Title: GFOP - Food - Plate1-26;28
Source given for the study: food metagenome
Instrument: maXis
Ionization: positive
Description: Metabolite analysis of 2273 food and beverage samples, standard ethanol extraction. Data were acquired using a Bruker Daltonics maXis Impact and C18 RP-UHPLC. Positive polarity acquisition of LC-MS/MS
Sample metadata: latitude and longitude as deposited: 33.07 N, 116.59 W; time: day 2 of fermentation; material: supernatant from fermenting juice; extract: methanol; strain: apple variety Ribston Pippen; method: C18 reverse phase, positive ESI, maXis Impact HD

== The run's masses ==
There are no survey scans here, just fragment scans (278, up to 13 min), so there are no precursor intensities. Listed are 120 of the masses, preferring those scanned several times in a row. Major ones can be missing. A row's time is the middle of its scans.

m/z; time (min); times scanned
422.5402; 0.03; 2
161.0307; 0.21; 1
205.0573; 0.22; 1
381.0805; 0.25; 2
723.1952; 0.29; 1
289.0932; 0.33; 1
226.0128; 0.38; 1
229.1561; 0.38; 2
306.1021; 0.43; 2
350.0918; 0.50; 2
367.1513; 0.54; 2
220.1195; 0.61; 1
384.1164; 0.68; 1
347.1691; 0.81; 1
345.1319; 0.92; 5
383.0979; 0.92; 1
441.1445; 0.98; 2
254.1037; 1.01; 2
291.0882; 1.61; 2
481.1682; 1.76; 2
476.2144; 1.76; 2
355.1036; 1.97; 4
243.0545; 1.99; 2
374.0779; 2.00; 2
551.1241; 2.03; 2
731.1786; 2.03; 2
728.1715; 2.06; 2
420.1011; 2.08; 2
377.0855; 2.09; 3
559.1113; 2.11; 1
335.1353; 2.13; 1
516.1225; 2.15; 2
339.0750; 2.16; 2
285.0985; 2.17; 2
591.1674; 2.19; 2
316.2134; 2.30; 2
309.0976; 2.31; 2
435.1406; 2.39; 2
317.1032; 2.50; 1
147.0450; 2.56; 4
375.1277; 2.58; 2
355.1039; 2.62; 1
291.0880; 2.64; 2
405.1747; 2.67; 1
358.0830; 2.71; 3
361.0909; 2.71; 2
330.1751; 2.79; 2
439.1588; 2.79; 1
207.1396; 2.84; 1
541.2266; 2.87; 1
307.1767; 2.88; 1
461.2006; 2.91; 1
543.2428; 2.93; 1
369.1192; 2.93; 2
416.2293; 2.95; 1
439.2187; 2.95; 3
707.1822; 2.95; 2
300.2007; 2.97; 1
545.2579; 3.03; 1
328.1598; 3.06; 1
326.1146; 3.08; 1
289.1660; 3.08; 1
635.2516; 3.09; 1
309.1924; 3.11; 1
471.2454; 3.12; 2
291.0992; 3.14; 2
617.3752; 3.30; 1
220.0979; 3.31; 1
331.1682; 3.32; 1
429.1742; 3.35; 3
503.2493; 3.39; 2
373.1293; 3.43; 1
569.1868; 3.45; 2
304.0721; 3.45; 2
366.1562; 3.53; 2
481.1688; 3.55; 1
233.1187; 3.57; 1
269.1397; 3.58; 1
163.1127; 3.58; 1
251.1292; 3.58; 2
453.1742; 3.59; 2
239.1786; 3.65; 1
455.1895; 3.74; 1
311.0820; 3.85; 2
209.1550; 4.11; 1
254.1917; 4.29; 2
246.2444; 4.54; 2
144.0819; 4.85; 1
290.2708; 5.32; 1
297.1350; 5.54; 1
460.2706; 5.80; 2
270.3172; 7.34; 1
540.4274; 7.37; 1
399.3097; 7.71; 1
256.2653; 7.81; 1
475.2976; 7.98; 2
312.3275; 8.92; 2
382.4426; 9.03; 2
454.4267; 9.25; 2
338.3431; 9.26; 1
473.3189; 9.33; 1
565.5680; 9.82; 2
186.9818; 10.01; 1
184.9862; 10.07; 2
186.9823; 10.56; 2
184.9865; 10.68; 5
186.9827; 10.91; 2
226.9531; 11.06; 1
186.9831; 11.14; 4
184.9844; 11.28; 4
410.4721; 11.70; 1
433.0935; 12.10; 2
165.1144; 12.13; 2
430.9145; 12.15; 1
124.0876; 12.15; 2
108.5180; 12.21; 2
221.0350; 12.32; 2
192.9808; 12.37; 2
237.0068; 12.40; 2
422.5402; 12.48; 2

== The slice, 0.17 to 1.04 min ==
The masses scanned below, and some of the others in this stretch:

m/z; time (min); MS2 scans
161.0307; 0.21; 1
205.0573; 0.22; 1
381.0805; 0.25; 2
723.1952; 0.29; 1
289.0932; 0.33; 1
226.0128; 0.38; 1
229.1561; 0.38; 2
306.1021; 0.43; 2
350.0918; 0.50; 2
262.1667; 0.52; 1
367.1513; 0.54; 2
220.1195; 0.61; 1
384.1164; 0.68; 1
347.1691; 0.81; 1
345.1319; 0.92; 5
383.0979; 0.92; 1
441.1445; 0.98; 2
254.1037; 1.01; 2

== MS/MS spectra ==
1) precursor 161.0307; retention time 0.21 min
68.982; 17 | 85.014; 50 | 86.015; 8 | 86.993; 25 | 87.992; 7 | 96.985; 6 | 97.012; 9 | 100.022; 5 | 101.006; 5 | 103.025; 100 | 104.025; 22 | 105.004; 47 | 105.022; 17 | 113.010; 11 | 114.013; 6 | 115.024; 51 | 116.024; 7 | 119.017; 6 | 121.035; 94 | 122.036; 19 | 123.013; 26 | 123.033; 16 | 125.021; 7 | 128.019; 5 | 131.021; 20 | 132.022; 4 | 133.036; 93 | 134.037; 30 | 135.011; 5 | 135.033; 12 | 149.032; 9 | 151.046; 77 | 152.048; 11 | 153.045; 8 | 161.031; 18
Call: Probably not a sample metabolite as such: magnesium adduct ion, MgC4H9O5+.

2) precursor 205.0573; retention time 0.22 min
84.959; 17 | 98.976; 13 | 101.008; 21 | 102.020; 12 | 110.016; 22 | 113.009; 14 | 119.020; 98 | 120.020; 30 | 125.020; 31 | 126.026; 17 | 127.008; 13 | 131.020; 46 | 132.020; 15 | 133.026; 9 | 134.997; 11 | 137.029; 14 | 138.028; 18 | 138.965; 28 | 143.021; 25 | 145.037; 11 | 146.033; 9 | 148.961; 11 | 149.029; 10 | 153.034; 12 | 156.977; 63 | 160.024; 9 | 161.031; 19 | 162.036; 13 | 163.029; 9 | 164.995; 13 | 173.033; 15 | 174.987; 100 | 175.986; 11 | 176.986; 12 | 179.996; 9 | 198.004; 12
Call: Precursor loses C2H4O2 to 145.037, C6H6 to 127.008. By mass alone: 102.020 C3H4NO3+.

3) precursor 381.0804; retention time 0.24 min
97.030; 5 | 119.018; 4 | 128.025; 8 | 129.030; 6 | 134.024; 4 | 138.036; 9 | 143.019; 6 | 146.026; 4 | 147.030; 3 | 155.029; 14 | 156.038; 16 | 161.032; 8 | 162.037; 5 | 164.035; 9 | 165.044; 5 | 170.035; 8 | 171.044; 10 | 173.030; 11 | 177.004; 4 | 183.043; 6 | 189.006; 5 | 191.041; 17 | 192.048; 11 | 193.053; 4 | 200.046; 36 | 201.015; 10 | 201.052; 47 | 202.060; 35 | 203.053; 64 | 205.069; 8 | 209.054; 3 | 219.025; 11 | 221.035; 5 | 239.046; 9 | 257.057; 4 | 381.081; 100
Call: Reads as inorganic or metal-containing ion. A better scan would help confirm this.

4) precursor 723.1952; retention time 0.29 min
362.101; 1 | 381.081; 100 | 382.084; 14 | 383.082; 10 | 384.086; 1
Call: Formula candidates: C36H35O16+, score 0.30.

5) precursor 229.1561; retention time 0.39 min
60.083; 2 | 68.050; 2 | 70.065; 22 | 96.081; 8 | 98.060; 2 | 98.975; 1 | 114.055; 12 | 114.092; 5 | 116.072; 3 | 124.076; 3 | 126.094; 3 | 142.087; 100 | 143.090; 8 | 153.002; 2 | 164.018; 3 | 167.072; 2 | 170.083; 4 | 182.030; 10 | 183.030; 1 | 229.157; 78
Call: [M]+ of C11H21N2O3; best candidate, uncertain: Tmap, CC(C(=O)N1CCCC1C(=O)[O-])[N+](C)(C)C.
Structure candidates, most likely first:
  Tmap, CC(C(=O)N1CCCC1C(=O)[O-])[N+](C)(C)C as [M]+, p=0.67
  C[N+](C)(C)CCC(=O)N1CCCC1C(=O)O as [M]+ (in silico), p=0.03
  something else, p=0.30
Peak assignments:
  70.065: C4H8N+ loss of C7H13NO3
  96.081: C6H10N+ loss of C5H11NO3
  114.055: C5H8NO2+ loss of C6H13NO
  114.092: C6H12NO+ loss of C5H9NO2
  142.087: C7H12NO2+ loss of C4H9NO
  170.083: C8H12NO3+ loss of C3H9N
  229.157: C11H21N2O3+ precursor

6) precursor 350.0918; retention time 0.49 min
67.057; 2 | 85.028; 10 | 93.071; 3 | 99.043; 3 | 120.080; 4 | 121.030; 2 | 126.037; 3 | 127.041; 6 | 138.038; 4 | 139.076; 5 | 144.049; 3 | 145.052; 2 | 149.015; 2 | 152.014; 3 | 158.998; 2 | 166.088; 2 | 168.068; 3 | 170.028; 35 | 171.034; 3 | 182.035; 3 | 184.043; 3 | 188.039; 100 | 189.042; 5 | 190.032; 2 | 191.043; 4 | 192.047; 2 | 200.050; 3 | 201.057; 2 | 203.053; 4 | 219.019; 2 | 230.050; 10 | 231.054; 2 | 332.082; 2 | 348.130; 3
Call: C13H20NO8S+; most likely C13H19NO8S as [M+H]+. No structure assigned. A better scan would help confirm this.
Peak assignments:
  85.028: C4H5O2+
  120.080: C8H10N+
  139.076: C8H11O2+
  170.028: C7H8NO2S+ loss of C6H12O6
  188.039: C7H10NO3S+ loss of C6H10O5
  230.050: C9H12NO4S+ loss of C4H8O4

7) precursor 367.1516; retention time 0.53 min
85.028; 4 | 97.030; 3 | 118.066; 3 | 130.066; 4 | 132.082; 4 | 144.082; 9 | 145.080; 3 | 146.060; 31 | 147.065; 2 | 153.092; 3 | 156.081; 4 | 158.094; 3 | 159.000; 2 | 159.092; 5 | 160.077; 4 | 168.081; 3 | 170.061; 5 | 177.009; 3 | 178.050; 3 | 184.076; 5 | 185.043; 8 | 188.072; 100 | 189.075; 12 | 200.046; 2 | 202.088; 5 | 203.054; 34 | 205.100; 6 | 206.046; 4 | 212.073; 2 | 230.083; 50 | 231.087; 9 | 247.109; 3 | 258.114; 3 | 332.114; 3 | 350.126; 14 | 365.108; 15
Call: [M+H]+ of C17H22N2O7; a weak lead is 1-beta-D-Glucopyranosyl-L-tryptophan, NC(Cc1cn(C2OC(CO)C(O)C(O)C2O)c2ccccc12)C(=O)O or something close to it.
Structure candidates for C17H22N2O7 [M+H]+, most likely first:
  1-beta-D-Glucopyranosyl-L-tryptophan, NC(Cc1cn(C2OC(CO)C(O)C(O)C2O)c2ccccc12)C(=O)O, p=0.18
  Tryptophan 2-C-mannoside, NC(Cc1c(C2OC(CO)C(O)C(O)C2O)[nH]c2ccccc12)C(=O)O, p=0.07
  something else, p=0.75
Peak assignments:
  144.082: C10H10N+
  146.060: C9H8NO+
  156.081: C11H10N+
  159.092: C10H11N2+
  170.061: C11H8NO+ loss of C6H15NO6
  184.076: C12H10NO+ loss of C5H13NO6
  188.072: C11H10NO2+ loss of C6H13NO5
  202.088: C12H12NO2+ loss of C5H11NO5
  205.100: C16H13+
  206.046: C10H8NO4+ loss of C7H15NO3
  230.083: C13H12NO3+ loss of C4H11NO4
  350.126: C17H20NO7+ loss of NH3

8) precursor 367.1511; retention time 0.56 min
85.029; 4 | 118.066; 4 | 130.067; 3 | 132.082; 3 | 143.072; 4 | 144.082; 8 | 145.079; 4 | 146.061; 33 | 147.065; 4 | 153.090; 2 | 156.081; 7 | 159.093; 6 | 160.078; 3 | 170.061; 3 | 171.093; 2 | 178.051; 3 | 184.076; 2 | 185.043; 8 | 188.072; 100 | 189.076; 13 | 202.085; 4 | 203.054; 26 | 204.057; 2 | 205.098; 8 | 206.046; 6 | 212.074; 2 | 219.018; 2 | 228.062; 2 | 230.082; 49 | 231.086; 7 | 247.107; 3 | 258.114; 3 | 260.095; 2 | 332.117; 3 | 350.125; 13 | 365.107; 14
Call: [M+H]+ of C17H22N2O7; a weak lead is 1-beta-D-Glucopyranosyl-L-tryptophan, NC(Cc1cn(C2OC(CO)C(O)C(O)C2O)c2ccccc12)C(=O)O or something close to it.
Structure candidates for C17H22N2O7 [M+H]+, most likely first:
  1-beta-D-Glucopyranosyl-L-tryptophan, NC(Cc1cn(C2OC(CO)C(O)C(O)C2O)c2ccccc12)C(=O)O, p=0.18
  Tryptophan 2-C-mannoside, NC(Cc1c(C2OC(CO)C(O)C(O)C2O)[nH]c2ccccc12)C(=O)O, p=0.07
  something else, p=0.75
Peak assignments:
  118.066: C8H8N+
  144.082: C10H10N+
  146.061: C9H8NO+
  156.081: C11H10N+
  159.093: C10H11N2+
  185.043: C3H9N2O7+ loss of C14H14
  188.072: C11H10NO2+ loss of C6H13NO5
  205.098: C11H13N2O2+ loss of C6H10O5
  206.046: C10H8NO4+ loss of C7H15NO3
  230.082: C13H12NO3+ loss of C4H11NO4
  350.125: C17H20NO7+ loss of NH3

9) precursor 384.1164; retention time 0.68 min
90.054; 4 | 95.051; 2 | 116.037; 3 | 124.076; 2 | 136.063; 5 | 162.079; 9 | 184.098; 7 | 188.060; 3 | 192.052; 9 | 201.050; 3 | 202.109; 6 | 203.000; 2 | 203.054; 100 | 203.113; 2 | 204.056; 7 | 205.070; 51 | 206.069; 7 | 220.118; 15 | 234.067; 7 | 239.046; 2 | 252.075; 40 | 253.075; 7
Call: [M+H]+ of C14H17N5O8; best candidate, uncertain: S-N6-succinyladenosine, O=C(O)CC(Nc1ncnc2c1ncn2C1OC(CO)C(O)C1O)C(=O)O.
Structure candidates for C14H17N5O8 [M+H]+, most likely first:
  S-N6-succinyladenosine, O=C(O)CC(Nc1ncnc2c1ncn2C1OC(CO)C(O)C1O)C(=O)O, p=0.69
  something else, p=0.31
Peak assignments:
  136.063: C5H6N5+
  162.079: C7H8N5+
  184.098: C9H14NO3+
  206.069: C8H8N5O2+ loss of C6H10O6
  252.075: C9H10N5O4+ loss of C5H8O4

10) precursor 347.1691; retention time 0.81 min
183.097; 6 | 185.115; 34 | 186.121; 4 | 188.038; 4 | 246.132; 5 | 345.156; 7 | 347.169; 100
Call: C14H28NaO8+; most likely C14H28O8 as [M+Na]+. No structure assigned.
Structure candidates for C14H28O8 [M+Na]+, most likely first:
  CCCCOCCOCCOC1OC(CO)C(O)C(O)C1O, p=0.14
  something else, p=0.86
Peak assignments:
  185.115: C8H18NaO3+ loss of C6H10O5
  347.169: C14H28NaO8+ precursor

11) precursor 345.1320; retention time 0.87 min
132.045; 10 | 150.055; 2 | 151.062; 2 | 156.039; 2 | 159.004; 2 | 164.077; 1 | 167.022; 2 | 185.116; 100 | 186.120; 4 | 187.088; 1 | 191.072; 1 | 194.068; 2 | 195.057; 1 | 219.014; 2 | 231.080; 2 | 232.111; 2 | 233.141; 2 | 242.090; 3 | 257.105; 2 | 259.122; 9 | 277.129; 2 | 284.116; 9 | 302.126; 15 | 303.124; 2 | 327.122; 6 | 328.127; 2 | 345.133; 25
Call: Precursor loses HNCO to 302.126.

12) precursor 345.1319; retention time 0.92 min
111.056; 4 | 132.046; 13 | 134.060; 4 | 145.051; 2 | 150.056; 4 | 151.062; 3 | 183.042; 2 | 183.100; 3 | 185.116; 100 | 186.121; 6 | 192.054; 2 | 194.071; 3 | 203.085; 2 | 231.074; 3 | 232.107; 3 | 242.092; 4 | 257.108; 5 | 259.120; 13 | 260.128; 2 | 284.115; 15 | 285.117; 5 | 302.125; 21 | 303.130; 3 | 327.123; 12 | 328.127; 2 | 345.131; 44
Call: Precursor loses H2O to 327.123, HNCO to 302.125.

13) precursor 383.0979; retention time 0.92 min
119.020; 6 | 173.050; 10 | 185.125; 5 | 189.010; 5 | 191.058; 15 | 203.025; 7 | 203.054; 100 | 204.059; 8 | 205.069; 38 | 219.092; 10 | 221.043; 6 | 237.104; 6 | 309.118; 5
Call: No annotation.

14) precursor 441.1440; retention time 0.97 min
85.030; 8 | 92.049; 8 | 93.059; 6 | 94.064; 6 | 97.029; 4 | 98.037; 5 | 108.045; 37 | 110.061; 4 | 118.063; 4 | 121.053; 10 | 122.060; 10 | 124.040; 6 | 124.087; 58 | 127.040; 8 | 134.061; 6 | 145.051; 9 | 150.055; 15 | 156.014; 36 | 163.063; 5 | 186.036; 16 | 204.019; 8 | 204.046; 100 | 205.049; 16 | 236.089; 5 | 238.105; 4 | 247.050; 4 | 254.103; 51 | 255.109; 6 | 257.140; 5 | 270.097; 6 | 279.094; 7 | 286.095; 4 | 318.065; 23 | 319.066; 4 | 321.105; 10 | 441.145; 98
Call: [M+H]+ of C18H24N4O7S, probably Cc1cc(C)nc(NS(=O)(=O)c2ccc(NC3OC(CO)C(O)C(O)C3O)cc2)n1. Class: Benzene and substituted derivatives.
Structure candidates for C18H24N4O7S [M+H]+, most likely first:
  Cc1cc(C)nc(NS(=O)(=O)c2ccc(NC3OC(CO)C(O)C(O)C3O)cc2)n1, p=0.75
  something else, p=0.25
Peak assignments:
  85.030: C4H5O2+
  92.049: C6H6N+
  97.029: C5H5O2+
  108.045: C6H6NO+
  122.060: C7H8NO+
  124.040: C6H6NO2+
  124.087: C6H10N3+ (*Nc1nc(C)cc(C)n1)
  127.040: C6H7O3+
  134.061: C8H8NO+
  150.055: C8H8NO2+
  156.014: C2H6NO7+
  163.063: C7H7N4O+
  236.089: C7H14N3O6+
  238.105: C7H16N3O6+
  441.145: C18H25N4O7S+ precursor

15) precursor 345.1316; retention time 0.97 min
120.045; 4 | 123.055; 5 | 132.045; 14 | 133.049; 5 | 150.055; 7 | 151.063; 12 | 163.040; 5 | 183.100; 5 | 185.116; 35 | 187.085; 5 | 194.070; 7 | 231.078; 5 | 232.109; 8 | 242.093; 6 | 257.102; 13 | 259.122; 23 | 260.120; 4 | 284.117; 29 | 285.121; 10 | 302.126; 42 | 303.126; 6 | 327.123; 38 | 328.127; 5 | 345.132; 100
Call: Precursor loses H2O to 327.123, HNCO to 302.126.

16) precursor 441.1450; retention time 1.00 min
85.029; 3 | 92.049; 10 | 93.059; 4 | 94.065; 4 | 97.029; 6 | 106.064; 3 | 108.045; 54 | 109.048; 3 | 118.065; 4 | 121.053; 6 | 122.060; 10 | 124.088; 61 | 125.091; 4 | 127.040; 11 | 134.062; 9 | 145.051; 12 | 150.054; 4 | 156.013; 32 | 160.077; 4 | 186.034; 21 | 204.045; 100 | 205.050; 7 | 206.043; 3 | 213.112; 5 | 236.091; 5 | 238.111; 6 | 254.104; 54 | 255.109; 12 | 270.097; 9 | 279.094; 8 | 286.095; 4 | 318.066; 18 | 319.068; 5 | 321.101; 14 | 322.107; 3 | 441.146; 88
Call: [M+H]+ of C18H24N4O7S, probably Cc1cc(C)nc(NS(=O)(=O)c2ccc(NC3OC(CO)C(O)C(O)C3O)cc2)n1. Class: Benzene and substituted derivatives.
Structure candidates for C18H24N4O7S [M+H]+, most likely first:
  Cc1cc(C)nc(NS(=O)(=O)c2ccc(NC3OC(CO)C(O)C(O)C3O)cc2)n1, p=0.76
  something else, p=0.24
Peak assignments:
  92.049: C6H6N+
  97.029: C5H5O2+
  108.045: C6H6NO+
  121.053: C5H5N4+
  122.060: C7H8NO+
  124.088: C6H10N3+ (*Nc1nc(C)cc(C)n1)
  127.040: C6H7O3+
  134.062: C8H8NO+
  156.013: C6H6NO2S+
  160.077: C10H10NO+
  213.112: C11H17O4+
  254.104: C12H16NO5+ (*c1ccc(NC2OC(CO)C(O)C(O)C2O)cc1)
  318.066: C12H16NO7S+ (*S(=O)(=O)c1ccc(NC2OC(CO)C(O)C(O)C2O)cc1)
  441.146: C18H25N4O7S+ precursor

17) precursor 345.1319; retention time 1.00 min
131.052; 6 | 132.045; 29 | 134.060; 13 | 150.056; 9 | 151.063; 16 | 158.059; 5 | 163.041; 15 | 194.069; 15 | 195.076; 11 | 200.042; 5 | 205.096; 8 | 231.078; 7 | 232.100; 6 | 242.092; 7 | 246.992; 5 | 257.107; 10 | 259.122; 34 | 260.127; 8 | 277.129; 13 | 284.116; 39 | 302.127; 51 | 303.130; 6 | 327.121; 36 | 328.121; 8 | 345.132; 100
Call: Precursor loses H2O to 327.121, HNCO to 302.127. Formula candidates: C15H25N2O3S2+, score 0.11.

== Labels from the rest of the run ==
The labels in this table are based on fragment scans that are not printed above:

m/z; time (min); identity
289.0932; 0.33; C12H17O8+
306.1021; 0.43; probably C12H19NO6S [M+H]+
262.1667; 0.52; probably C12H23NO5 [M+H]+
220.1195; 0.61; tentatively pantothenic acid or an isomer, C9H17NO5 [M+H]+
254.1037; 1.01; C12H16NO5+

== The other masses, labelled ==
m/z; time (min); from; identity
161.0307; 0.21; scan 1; probably a magnesium adduct ion
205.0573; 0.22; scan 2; not assigned
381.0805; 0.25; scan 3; probably an inorganic or metal-containing ion
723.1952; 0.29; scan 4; not assigned
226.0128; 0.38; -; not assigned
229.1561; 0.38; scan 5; tentatively Tmap, C11H21N2O3 [M]+
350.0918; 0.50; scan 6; probably C13H19NO8S [M+H]+
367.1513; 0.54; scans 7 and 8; tentatively 1-beta-D-Glucopyranosyl-L-tryptophan or an isomer, C17H22N2O7 [M+H]+
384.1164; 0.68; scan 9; tentatively S-N6-succinyladenosine, C14H17N5O8 [M+H]+
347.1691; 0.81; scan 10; probably C14H28O8 [M+Na]+
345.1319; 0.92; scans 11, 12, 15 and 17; not assigned
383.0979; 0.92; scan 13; not assigned
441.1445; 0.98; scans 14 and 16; likely Cc1cc(C)nc(NS(=O)(=O)c2ccc(NC3OC(CO)C(O)C(O)C3O)cc2)n1, C18H24N4O7S [M+H]+